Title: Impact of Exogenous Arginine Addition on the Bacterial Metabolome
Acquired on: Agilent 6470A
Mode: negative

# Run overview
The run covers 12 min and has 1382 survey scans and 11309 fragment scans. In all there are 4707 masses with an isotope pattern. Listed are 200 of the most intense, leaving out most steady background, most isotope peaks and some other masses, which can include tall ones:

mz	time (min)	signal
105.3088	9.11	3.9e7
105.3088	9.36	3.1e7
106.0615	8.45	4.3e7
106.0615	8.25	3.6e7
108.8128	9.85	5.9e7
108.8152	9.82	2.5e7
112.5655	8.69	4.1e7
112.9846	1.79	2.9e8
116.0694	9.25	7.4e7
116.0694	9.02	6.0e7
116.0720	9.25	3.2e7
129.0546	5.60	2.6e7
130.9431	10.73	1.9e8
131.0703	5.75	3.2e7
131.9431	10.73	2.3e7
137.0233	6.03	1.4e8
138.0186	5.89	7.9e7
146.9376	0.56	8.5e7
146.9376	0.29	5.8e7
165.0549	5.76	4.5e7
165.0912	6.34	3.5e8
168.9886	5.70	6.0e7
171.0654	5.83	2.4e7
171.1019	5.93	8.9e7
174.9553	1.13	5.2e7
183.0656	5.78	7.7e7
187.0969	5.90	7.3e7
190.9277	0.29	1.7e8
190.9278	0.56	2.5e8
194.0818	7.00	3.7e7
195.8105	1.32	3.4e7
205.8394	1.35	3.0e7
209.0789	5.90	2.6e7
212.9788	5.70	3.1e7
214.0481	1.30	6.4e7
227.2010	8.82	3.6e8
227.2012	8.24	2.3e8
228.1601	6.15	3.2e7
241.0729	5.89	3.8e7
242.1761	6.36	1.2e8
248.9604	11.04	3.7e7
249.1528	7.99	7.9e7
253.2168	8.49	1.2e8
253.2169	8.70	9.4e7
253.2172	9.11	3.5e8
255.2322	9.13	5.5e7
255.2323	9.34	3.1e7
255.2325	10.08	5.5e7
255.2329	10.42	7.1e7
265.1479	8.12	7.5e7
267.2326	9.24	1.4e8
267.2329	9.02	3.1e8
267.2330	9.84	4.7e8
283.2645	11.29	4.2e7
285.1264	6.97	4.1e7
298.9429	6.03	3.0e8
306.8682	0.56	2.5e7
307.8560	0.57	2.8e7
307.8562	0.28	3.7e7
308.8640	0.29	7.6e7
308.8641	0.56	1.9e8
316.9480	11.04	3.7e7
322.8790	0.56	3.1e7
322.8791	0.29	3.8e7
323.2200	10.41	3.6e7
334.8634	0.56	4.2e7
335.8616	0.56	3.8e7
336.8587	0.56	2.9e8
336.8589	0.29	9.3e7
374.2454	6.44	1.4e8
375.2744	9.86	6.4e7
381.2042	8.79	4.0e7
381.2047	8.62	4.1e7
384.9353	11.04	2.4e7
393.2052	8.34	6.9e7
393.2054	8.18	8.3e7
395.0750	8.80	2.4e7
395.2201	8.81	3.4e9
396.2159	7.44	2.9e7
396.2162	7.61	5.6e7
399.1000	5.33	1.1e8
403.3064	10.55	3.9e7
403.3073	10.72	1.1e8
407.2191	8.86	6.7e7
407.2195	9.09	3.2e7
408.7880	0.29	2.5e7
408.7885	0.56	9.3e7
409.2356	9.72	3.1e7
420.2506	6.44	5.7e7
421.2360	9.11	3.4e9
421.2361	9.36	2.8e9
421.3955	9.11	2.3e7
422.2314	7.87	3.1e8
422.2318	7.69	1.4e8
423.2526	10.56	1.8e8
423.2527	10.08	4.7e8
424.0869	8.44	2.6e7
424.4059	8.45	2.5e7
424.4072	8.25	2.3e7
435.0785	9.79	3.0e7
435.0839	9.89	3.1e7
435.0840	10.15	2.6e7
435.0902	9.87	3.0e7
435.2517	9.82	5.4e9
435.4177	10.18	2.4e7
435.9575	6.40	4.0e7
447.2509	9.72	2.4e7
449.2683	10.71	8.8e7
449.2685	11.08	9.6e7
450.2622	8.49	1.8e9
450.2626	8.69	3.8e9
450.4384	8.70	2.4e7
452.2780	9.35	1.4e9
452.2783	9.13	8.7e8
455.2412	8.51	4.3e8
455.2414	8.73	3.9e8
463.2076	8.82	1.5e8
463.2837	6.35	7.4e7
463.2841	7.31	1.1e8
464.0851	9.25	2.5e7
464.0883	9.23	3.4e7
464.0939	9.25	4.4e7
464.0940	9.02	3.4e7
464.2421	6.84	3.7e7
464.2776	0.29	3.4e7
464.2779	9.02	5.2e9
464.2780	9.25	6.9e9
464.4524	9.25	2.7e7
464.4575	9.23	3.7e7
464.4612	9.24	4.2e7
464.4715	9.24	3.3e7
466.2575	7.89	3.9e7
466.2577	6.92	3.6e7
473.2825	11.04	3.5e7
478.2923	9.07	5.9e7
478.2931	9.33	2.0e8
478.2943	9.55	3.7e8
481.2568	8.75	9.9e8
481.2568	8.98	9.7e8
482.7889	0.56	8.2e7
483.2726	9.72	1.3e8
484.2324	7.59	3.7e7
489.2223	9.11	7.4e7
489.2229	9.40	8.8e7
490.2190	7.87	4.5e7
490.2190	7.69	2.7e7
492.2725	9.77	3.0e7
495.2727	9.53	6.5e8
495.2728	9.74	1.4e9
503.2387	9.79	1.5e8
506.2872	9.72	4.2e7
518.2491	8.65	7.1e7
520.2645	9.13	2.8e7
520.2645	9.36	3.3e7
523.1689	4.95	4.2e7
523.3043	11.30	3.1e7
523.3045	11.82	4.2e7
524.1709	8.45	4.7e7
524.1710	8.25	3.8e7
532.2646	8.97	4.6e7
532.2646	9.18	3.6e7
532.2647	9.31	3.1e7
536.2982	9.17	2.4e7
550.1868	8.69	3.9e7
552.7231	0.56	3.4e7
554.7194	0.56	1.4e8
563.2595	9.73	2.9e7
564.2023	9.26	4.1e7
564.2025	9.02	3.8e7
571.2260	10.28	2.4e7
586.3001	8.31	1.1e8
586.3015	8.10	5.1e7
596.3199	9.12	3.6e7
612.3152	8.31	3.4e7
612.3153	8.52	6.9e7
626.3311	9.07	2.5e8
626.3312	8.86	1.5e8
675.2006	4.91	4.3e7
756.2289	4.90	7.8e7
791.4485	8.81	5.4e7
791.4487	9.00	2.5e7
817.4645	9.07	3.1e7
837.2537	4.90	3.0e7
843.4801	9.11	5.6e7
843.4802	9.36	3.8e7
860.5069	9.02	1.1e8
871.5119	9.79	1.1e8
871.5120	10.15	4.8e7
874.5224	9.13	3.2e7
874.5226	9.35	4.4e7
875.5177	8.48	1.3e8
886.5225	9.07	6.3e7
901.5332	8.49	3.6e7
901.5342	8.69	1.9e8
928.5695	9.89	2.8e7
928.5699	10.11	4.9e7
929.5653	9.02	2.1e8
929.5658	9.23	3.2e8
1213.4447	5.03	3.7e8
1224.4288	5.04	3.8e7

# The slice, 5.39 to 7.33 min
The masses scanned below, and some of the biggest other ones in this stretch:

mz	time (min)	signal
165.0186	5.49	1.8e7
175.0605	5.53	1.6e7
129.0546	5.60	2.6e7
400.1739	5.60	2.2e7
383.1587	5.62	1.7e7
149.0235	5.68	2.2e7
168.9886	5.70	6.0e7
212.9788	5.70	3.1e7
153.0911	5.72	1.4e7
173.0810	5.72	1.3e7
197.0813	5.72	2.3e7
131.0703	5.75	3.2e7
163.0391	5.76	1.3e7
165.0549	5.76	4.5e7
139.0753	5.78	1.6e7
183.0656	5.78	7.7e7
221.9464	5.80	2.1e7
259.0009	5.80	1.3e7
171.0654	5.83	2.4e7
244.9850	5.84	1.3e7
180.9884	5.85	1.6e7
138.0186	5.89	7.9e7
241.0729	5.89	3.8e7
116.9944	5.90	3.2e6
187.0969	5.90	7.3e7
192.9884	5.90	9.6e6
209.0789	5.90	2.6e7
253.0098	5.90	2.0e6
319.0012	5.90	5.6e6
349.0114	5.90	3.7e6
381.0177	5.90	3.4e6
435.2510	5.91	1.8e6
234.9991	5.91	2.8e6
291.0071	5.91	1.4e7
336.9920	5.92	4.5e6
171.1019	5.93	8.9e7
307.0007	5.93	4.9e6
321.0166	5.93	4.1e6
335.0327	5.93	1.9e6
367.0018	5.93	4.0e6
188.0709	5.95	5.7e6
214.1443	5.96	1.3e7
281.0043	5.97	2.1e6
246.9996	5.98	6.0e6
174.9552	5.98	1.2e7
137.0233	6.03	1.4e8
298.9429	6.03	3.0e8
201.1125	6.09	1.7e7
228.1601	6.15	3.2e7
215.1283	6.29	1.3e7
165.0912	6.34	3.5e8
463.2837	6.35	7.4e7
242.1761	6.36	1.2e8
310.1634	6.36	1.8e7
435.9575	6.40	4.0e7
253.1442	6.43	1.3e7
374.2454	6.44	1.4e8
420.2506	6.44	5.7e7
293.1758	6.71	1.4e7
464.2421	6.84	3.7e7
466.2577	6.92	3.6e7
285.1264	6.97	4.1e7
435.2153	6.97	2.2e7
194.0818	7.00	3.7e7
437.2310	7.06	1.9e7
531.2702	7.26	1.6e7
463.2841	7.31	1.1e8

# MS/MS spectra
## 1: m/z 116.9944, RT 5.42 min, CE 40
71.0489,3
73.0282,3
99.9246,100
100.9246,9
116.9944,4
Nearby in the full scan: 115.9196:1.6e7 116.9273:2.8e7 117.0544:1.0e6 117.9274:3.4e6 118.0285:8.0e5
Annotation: Likely inorganic or metal-containing ion. Confidence 0.65. The spectrum may be mixed.

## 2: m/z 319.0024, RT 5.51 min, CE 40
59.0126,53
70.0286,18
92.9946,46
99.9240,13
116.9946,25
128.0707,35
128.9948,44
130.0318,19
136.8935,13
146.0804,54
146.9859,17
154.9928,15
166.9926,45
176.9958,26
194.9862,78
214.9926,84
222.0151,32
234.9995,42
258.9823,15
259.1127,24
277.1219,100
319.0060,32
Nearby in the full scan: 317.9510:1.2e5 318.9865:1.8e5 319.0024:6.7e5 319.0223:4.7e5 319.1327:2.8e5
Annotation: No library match. No confident formula. The spectrum may be mixed.

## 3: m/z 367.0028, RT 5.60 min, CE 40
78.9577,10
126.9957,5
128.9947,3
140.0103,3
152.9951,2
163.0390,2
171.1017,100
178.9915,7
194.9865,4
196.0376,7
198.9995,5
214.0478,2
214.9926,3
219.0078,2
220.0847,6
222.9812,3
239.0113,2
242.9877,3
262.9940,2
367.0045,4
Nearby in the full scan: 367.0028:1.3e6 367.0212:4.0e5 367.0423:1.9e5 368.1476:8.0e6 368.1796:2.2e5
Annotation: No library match. Candidate ion formulas, none certain: C9H13N4O6P2S-, score 0.15.

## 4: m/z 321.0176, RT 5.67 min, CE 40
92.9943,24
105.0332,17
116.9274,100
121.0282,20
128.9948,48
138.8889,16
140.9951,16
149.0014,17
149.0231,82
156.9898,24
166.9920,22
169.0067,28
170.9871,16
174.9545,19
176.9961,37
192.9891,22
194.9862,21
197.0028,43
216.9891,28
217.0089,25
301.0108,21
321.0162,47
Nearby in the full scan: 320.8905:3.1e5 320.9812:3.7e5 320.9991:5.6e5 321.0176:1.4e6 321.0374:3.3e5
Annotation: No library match. No confident formula. The spectrum may be mixed.

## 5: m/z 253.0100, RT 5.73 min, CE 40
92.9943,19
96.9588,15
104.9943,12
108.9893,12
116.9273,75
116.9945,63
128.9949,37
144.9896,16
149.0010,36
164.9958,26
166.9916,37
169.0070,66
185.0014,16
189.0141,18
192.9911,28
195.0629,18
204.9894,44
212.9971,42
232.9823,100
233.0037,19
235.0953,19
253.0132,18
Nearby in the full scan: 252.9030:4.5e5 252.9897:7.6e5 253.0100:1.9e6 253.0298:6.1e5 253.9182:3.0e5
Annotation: The ion is C7H4F7O2-. Confidence 0.97. The spectrum may be mixed.
Annotated peaks: 92.9943 C3F3-; 104.9943 C4F3-; 108.9893 C3F3O-; 116.9945 C5F3-; 149.0010 C6HF4-; 164.9958 C6HF4O-; 169.0070 C6H2F5-; 185.0014 C6H2F5O-; 189.0141 C6H3F6-; 204.9894 C6F7-; 233.0037 C7H3F6O2-

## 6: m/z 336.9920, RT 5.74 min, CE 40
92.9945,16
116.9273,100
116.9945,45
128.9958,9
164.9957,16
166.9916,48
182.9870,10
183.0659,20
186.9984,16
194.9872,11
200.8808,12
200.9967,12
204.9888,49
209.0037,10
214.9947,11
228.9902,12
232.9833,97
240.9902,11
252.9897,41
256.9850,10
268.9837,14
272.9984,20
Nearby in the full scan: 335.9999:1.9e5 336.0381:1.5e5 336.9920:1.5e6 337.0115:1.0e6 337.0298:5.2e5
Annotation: Best ion formula, uncertain: C8H5F7NaO5-. This ion alone may not settle the call. Confidence 0.76. The spectrum may be mixed.
Annotated peaks: 209.0037 C5H3F6O2-; 272.9984 C6H4F7O4-

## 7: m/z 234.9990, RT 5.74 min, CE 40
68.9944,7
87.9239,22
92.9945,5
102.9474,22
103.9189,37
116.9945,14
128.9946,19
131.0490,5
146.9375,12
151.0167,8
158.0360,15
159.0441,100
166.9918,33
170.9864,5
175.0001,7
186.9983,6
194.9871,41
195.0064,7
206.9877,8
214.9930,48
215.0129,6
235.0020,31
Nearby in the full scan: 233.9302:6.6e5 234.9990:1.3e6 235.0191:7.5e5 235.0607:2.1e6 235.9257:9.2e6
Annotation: The ion is C7H2F7O-. This ion alone may not settle the call. Some main peaks are unassigned, so the spectrum may be mixed. The spectrum may be mixed.

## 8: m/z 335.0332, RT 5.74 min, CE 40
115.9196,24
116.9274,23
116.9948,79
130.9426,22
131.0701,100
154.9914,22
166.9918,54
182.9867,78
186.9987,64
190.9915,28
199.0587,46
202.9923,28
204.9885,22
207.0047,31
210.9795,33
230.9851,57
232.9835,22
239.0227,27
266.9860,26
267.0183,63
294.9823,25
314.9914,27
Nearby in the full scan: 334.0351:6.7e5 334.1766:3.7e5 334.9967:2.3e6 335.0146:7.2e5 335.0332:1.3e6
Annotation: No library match. Candidate ion formulas, none certain: C14H11N2O6S-, score 0.33. The spectrum may be mixed.

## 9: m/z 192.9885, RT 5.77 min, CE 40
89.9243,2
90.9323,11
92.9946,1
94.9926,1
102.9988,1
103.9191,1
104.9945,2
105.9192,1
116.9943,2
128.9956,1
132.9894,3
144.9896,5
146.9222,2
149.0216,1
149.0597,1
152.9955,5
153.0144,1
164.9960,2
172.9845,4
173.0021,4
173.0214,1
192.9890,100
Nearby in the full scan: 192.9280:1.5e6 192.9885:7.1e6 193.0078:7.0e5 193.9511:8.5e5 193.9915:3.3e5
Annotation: The ion is C5F7-. This ion alone may not settle the call.

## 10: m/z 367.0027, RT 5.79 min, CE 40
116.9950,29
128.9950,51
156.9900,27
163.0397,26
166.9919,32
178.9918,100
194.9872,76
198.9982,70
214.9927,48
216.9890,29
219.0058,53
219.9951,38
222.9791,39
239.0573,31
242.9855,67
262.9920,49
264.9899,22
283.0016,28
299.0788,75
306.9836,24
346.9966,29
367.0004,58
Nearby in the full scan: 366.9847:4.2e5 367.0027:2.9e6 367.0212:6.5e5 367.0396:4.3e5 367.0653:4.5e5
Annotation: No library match. No confident formula. Losses from the precursor: HF to 346.9966.

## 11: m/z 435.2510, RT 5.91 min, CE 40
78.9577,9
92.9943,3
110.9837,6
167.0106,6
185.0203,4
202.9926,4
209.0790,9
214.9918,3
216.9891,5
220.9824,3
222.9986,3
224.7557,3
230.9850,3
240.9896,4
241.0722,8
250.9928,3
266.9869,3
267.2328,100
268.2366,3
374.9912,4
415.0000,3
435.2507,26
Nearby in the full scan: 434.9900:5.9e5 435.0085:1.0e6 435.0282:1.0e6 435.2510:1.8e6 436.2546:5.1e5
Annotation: Likely formula C21H41O7P ([M-H]-, ion C21H40O7P-). Confidence 0.94. Likely class: Glycerophospholipids.
Candidates for C21H41O7P [M-H]-, with the chance of each: CCCCCCCC=CCCCCCCCC(=O)OCC(O)COP(=O)(O)OC (in silico) 13%; none of these 87%
Annotated peaks: 78.9577 O3P-; 110.9837 CH4O4P-; 167.0106 C4H8O5P-; 267.2328 C17H31O2-; 435.2507 C21H40O7P- (precursor)

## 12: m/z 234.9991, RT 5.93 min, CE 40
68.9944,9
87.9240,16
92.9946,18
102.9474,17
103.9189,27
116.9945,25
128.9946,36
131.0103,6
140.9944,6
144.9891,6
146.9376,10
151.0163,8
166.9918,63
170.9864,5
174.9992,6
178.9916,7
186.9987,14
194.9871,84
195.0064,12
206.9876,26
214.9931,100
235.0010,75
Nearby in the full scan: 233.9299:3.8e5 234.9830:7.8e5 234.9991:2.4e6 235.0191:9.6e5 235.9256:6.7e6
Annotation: The ion is C7H2F7O-. This ion alone may not settle the call. Confidence 0.92.
Annotated peaks: 68.9944 CF3-; 92.9946 C3F3-; 116.9945 C5F3-; 170.9864 C5F5O-; 174.9992 C5HF6-; 214.9931 C7HF6O-; 235.0010 C7H2F7O- (precursor)

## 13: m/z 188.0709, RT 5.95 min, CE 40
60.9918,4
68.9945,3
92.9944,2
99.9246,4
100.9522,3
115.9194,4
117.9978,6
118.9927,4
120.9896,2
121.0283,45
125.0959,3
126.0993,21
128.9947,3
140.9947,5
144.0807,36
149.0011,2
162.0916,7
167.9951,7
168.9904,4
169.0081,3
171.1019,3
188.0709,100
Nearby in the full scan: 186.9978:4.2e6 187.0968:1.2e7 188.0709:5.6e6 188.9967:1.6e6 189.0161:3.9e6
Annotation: Best ion formula, uncertain: C11H10NO2-. Confidence 0.72.
Annotated peaks: 121.0283 C7H5O2-; 144.0807 C10H10N-; 188.0709 C11H10NO2- (precursor)

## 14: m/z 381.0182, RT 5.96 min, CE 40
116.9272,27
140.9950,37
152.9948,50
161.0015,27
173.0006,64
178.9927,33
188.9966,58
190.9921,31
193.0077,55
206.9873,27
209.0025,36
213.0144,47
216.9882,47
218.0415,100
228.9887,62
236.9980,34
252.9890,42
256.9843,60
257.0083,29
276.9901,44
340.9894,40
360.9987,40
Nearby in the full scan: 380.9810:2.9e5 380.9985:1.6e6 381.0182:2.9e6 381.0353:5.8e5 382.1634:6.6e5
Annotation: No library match. Candidate ion formulas, none certain: C17H14ClO6S-, score 0.17.

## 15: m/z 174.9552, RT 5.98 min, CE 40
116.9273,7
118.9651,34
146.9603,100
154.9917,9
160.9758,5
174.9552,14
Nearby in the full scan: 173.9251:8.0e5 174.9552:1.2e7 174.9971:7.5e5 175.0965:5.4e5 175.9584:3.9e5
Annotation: Likely calcium adduct ion: CaC3H3O6-. Confidence 0.89.

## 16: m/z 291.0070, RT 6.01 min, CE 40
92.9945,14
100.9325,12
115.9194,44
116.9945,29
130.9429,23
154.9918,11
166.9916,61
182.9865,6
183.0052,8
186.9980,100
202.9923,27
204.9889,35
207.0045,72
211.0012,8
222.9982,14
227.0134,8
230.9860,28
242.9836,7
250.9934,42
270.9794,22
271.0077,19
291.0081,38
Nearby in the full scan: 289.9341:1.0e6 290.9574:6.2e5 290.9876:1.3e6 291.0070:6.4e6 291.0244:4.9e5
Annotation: Best ion formula, uncertain: C7H6F6NaO4-. This ion alone may not settle the call. Confidence 0.73.
Annotated peaks: 166.9916 C6F5-; 207.0045 C6H4F4NaO2-; 222.9982 C6H4F4NaO3-; 227.0134 C5H5F6O3-; 230.9860 C5H2F6NaO2-; 242.9836 C6H2F6NaO2-; 291.0081 C7H6F6NaO4- (precursor)

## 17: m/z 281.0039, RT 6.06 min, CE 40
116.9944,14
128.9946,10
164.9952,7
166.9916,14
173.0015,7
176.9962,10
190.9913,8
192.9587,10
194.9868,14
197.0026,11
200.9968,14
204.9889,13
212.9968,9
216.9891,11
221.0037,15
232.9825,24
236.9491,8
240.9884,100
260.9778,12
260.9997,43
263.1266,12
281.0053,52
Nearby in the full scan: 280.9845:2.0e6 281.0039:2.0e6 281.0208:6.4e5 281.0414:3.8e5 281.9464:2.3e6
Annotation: Best ion formula, uncertain: C8H4F7O3-. This ion alone may not settle the call. Confidence 0.69. The spectrum may be mixed.
Annotated peaks: 116.9944 C5F3-; 164.9952 C6HF4O-; 173.0015 C5H2F5O-; 204.9889 C6F7-; 216.9891 C7F7-; 221.0037 C6H3F6O2-; 232.9825 C7F7O-; 260.9997 C8H3F6O3-; 281.0053 C8H4F7O3- (precursor)

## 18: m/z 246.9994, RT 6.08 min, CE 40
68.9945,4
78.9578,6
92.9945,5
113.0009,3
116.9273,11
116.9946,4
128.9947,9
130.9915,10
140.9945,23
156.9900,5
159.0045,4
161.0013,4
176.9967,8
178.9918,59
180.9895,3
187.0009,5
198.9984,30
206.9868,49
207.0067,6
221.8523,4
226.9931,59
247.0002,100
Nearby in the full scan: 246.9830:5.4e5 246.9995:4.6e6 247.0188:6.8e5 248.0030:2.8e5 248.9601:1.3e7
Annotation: Likely formula C8H3F7O ([M-H]-, ion C8H2F7O-). Confidence 0.90.
Candidates for C8H3F7O [M-H]-, with the chance of each: 4-fluoro-3,5-bis(trifluoromethyl)phenol, Oc1cc(C(F)(F)F)c(F)c(C(F)(F)F)c1 10%; 2-fluoro-3,5-bis(trifluoromethyl)phenol, Oc1cc(C(F)(F)F)cc(C(F)(F)F)c1F 8%; 3-fluoro-4,5-bis(trifluoromethyl)phenol, Oc1cc(F)c(C(F)(F)F)c(C(F)(F)F)c1 7%; 2-fluoro-3,4-bis(trifluoromethyl)phenol, Oc1ccc(C(F)(F)F)c(C(F)(F)F)c1F 4%; 3-fluoro-2,5-bis(trifluoromethyl)phenol, Oc1cc(C(F)(F)F)cc(F)c1C(F)(F)F 4%; none of these 67%
Annotated peaks: 68.9945 CF3-; 92.9945 C3F3-; 116.9946 C5F3-; 176.9967 C7HF4O-; 180.9895 C4F7-; 226.9931 C8HF6O-; 247.0002 C8H2F7O- (precursor)

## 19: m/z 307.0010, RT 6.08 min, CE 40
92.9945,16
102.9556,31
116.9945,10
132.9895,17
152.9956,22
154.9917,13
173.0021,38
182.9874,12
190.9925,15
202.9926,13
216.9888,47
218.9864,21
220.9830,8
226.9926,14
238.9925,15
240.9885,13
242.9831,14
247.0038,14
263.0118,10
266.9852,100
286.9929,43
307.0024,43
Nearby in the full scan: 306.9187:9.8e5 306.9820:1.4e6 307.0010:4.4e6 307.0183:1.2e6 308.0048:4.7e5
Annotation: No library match. No confident formula. Losses from the precursor: HF to 286.9929, CH2O2 + H2O to 242.9831.

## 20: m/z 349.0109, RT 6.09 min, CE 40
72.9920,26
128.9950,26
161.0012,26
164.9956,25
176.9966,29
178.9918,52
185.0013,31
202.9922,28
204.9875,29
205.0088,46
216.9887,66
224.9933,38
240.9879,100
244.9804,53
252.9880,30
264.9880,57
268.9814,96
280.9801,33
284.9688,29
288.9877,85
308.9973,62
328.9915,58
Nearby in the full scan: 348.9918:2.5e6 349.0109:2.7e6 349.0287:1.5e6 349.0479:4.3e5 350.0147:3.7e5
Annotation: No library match. No confident formula. Losses from the precursor: C2H4O2 to 288.9877. The spectrum may be mixed.

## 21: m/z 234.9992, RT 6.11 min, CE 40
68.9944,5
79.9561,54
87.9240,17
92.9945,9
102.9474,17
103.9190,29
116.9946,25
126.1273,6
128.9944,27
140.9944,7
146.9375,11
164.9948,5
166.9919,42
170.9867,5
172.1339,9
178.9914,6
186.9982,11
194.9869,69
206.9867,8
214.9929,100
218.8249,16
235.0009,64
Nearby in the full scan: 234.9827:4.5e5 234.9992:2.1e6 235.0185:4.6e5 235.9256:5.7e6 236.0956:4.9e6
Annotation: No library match. No confident formula. Losses from the precursor: HF to 214.9929.

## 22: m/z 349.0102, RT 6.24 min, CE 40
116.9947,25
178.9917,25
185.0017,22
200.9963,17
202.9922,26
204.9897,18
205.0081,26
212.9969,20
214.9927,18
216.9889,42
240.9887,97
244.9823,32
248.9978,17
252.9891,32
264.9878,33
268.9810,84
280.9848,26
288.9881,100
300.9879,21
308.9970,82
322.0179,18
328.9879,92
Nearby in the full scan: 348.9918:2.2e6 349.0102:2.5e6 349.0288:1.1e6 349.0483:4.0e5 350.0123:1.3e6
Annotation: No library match. No confident formula. Losses from the precursor: C2H4O2 to 288.9881. The spectrum may be mixed.

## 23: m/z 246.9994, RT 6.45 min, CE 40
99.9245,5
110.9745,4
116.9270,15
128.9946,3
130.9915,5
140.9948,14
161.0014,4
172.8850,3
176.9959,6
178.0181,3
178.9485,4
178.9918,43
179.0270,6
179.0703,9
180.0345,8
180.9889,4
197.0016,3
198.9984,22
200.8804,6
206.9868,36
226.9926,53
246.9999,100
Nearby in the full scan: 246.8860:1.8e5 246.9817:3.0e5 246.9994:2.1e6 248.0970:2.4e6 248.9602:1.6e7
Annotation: Likely formula C8H3F7O ([M-H]-, ion C8H2F7O-). Confidence 0.97.
Annotated peaks: 176.9959 C7HF4O-; 180.9889 C4F7-; 197.0016 C7H2F5O-; 226.9926 C8HF6O-; 246.9999 C8H2F7O- (precursor)

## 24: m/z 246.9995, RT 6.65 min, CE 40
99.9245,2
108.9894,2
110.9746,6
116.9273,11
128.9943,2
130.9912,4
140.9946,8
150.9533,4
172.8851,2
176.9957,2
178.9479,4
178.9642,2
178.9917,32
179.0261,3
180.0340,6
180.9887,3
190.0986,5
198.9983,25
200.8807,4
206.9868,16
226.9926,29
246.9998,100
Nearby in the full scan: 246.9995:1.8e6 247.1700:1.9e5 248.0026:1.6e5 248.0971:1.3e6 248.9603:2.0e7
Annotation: Likely formula C8H3F7O ([M-H]-, ion C8H2F7O-). Confidence 0.97.
Annotated peaks: 108.9894 C3F3O-; 176.9957 C7HF4O-; 180.9887 C4F7-; 226.9926 C8HF6O-; 246.9998 C8H2F7O- (precursor)

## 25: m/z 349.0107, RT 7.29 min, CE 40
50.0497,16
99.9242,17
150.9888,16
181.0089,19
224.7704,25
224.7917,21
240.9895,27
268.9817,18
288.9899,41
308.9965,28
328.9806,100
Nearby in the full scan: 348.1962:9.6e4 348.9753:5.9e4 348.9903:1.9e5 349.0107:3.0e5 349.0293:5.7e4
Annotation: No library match. Candidate ion formulas, none certain: C9H11N4O7P2-, score 0.18. Losses from the precursor: C2H4O2 to 288.9899. The spectrum may be mixed.

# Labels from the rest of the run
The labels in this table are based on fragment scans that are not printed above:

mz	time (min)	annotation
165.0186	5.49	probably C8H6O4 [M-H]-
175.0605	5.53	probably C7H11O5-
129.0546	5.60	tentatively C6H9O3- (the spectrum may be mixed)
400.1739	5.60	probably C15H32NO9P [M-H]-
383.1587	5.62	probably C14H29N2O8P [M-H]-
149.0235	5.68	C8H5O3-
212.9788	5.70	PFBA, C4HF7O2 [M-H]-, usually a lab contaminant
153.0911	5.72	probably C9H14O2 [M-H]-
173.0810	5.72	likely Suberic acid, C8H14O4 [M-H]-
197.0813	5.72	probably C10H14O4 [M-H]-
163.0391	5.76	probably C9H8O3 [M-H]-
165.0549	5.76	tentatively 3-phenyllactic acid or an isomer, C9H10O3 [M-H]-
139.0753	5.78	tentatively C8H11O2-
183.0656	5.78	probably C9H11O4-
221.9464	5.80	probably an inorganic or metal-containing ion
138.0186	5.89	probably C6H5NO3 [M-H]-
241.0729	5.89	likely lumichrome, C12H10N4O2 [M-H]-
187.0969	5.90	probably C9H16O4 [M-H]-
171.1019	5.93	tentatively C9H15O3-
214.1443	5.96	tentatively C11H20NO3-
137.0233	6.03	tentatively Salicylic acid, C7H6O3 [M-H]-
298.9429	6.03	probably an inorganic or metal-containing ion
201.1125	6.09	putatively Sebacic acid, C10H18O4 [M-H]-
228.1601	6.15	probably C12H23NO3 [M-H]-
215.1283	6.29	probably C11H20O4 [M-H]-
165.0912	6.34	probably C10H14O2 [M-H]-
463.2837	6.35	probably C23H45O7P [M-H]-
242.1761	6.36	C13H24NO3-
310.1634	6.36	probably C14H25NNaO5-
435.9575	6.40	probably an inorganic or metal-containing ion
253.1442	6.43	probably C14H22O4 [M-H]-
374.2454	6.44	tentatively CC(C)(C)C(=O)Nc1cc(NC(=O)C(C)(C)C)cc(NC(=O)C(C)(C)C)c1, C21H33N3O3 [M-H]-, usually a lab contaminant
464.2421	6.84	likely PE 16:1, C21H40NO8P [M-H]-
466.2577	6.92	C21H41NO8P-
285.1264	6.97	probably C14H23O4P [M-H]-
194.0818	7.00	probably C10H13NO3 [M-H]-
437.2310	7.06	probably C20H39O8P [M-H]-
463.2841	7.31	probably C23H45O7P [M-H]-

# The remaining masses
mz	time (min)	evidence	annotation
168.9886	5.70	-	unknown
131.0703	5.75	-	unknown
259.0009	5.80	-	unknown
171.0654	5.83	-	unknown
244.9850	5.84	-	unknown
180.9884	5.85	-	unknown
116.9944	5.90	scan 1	probably an inorganic or metal-containing ion
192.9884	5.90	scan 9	probably C5F7-
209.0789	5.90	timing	probably [M+Na-2H]- of the molecule that gives 187.0969 (C9H16O4)
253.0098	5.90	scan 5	C7H4F7O2- (the spectrum may be mixed)
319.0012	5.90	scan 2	unknown
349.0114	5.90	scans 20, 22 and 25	unknown
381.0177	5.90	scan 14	unknown
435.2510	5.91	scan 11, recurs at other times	probably C21H41O7P [M-H]- (perhaps background, or a peak's tail)
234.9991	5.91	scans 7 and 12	probably C7H2F7O- (the spectrum may be mixed)
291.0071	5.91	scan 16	tentatively C7H6F6NaO4-
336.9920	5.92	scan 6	tentatively C8H5F7NaO5- (the spectrum may be mixed)
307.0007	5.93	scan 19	unknown
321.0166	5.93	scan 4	unknown
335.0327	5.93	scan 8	unknown
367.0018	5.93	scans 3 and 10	unknown
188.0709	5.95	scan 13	tentatively C11H10NO2-
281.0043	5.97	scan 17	tentatively C8H4F7O3- (the spectrum may be mixed)
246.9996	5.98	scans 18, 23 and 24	probably C8H3F7O [M-H]-
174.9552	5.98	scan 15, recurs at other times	probably a calcium adduct ion (perhaps background, or a peak's tail)
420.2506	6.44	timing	probably [M+HCOO]- of the molecule that gives 374.2454 (C21H33N3O3), usually a lab contaminant
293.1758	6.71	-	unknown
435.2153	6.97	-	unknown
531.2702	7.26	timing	probably [M-H+HCOONa]- of the molecule that gives 463.2841 (C23H45O7P)

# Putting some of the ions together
- At 5.90 min, 2 masses probably come from one molecule, C9H16O4: 187.0969 [M-H]- and 209.0789 [M+Na-2H]-.
- At 6.44 min, 2 masses probably come from one molecule, tentatively CC(C)(C)C(=O)Nc1cc(NC(=O)C(C)(C)C)cc(NC(=O)C(C)(C)C)c1 (C21H33N3O3), usually a lab contaminant: 374.2454 [M-H]- and 420.2506 [M+HCOO]-.
- At 7.31 min, 2 masses probably come from one molecule, C23H45O7P: 463.2841 [M-H]- and 531.2702 [M-H+HCOONa]-.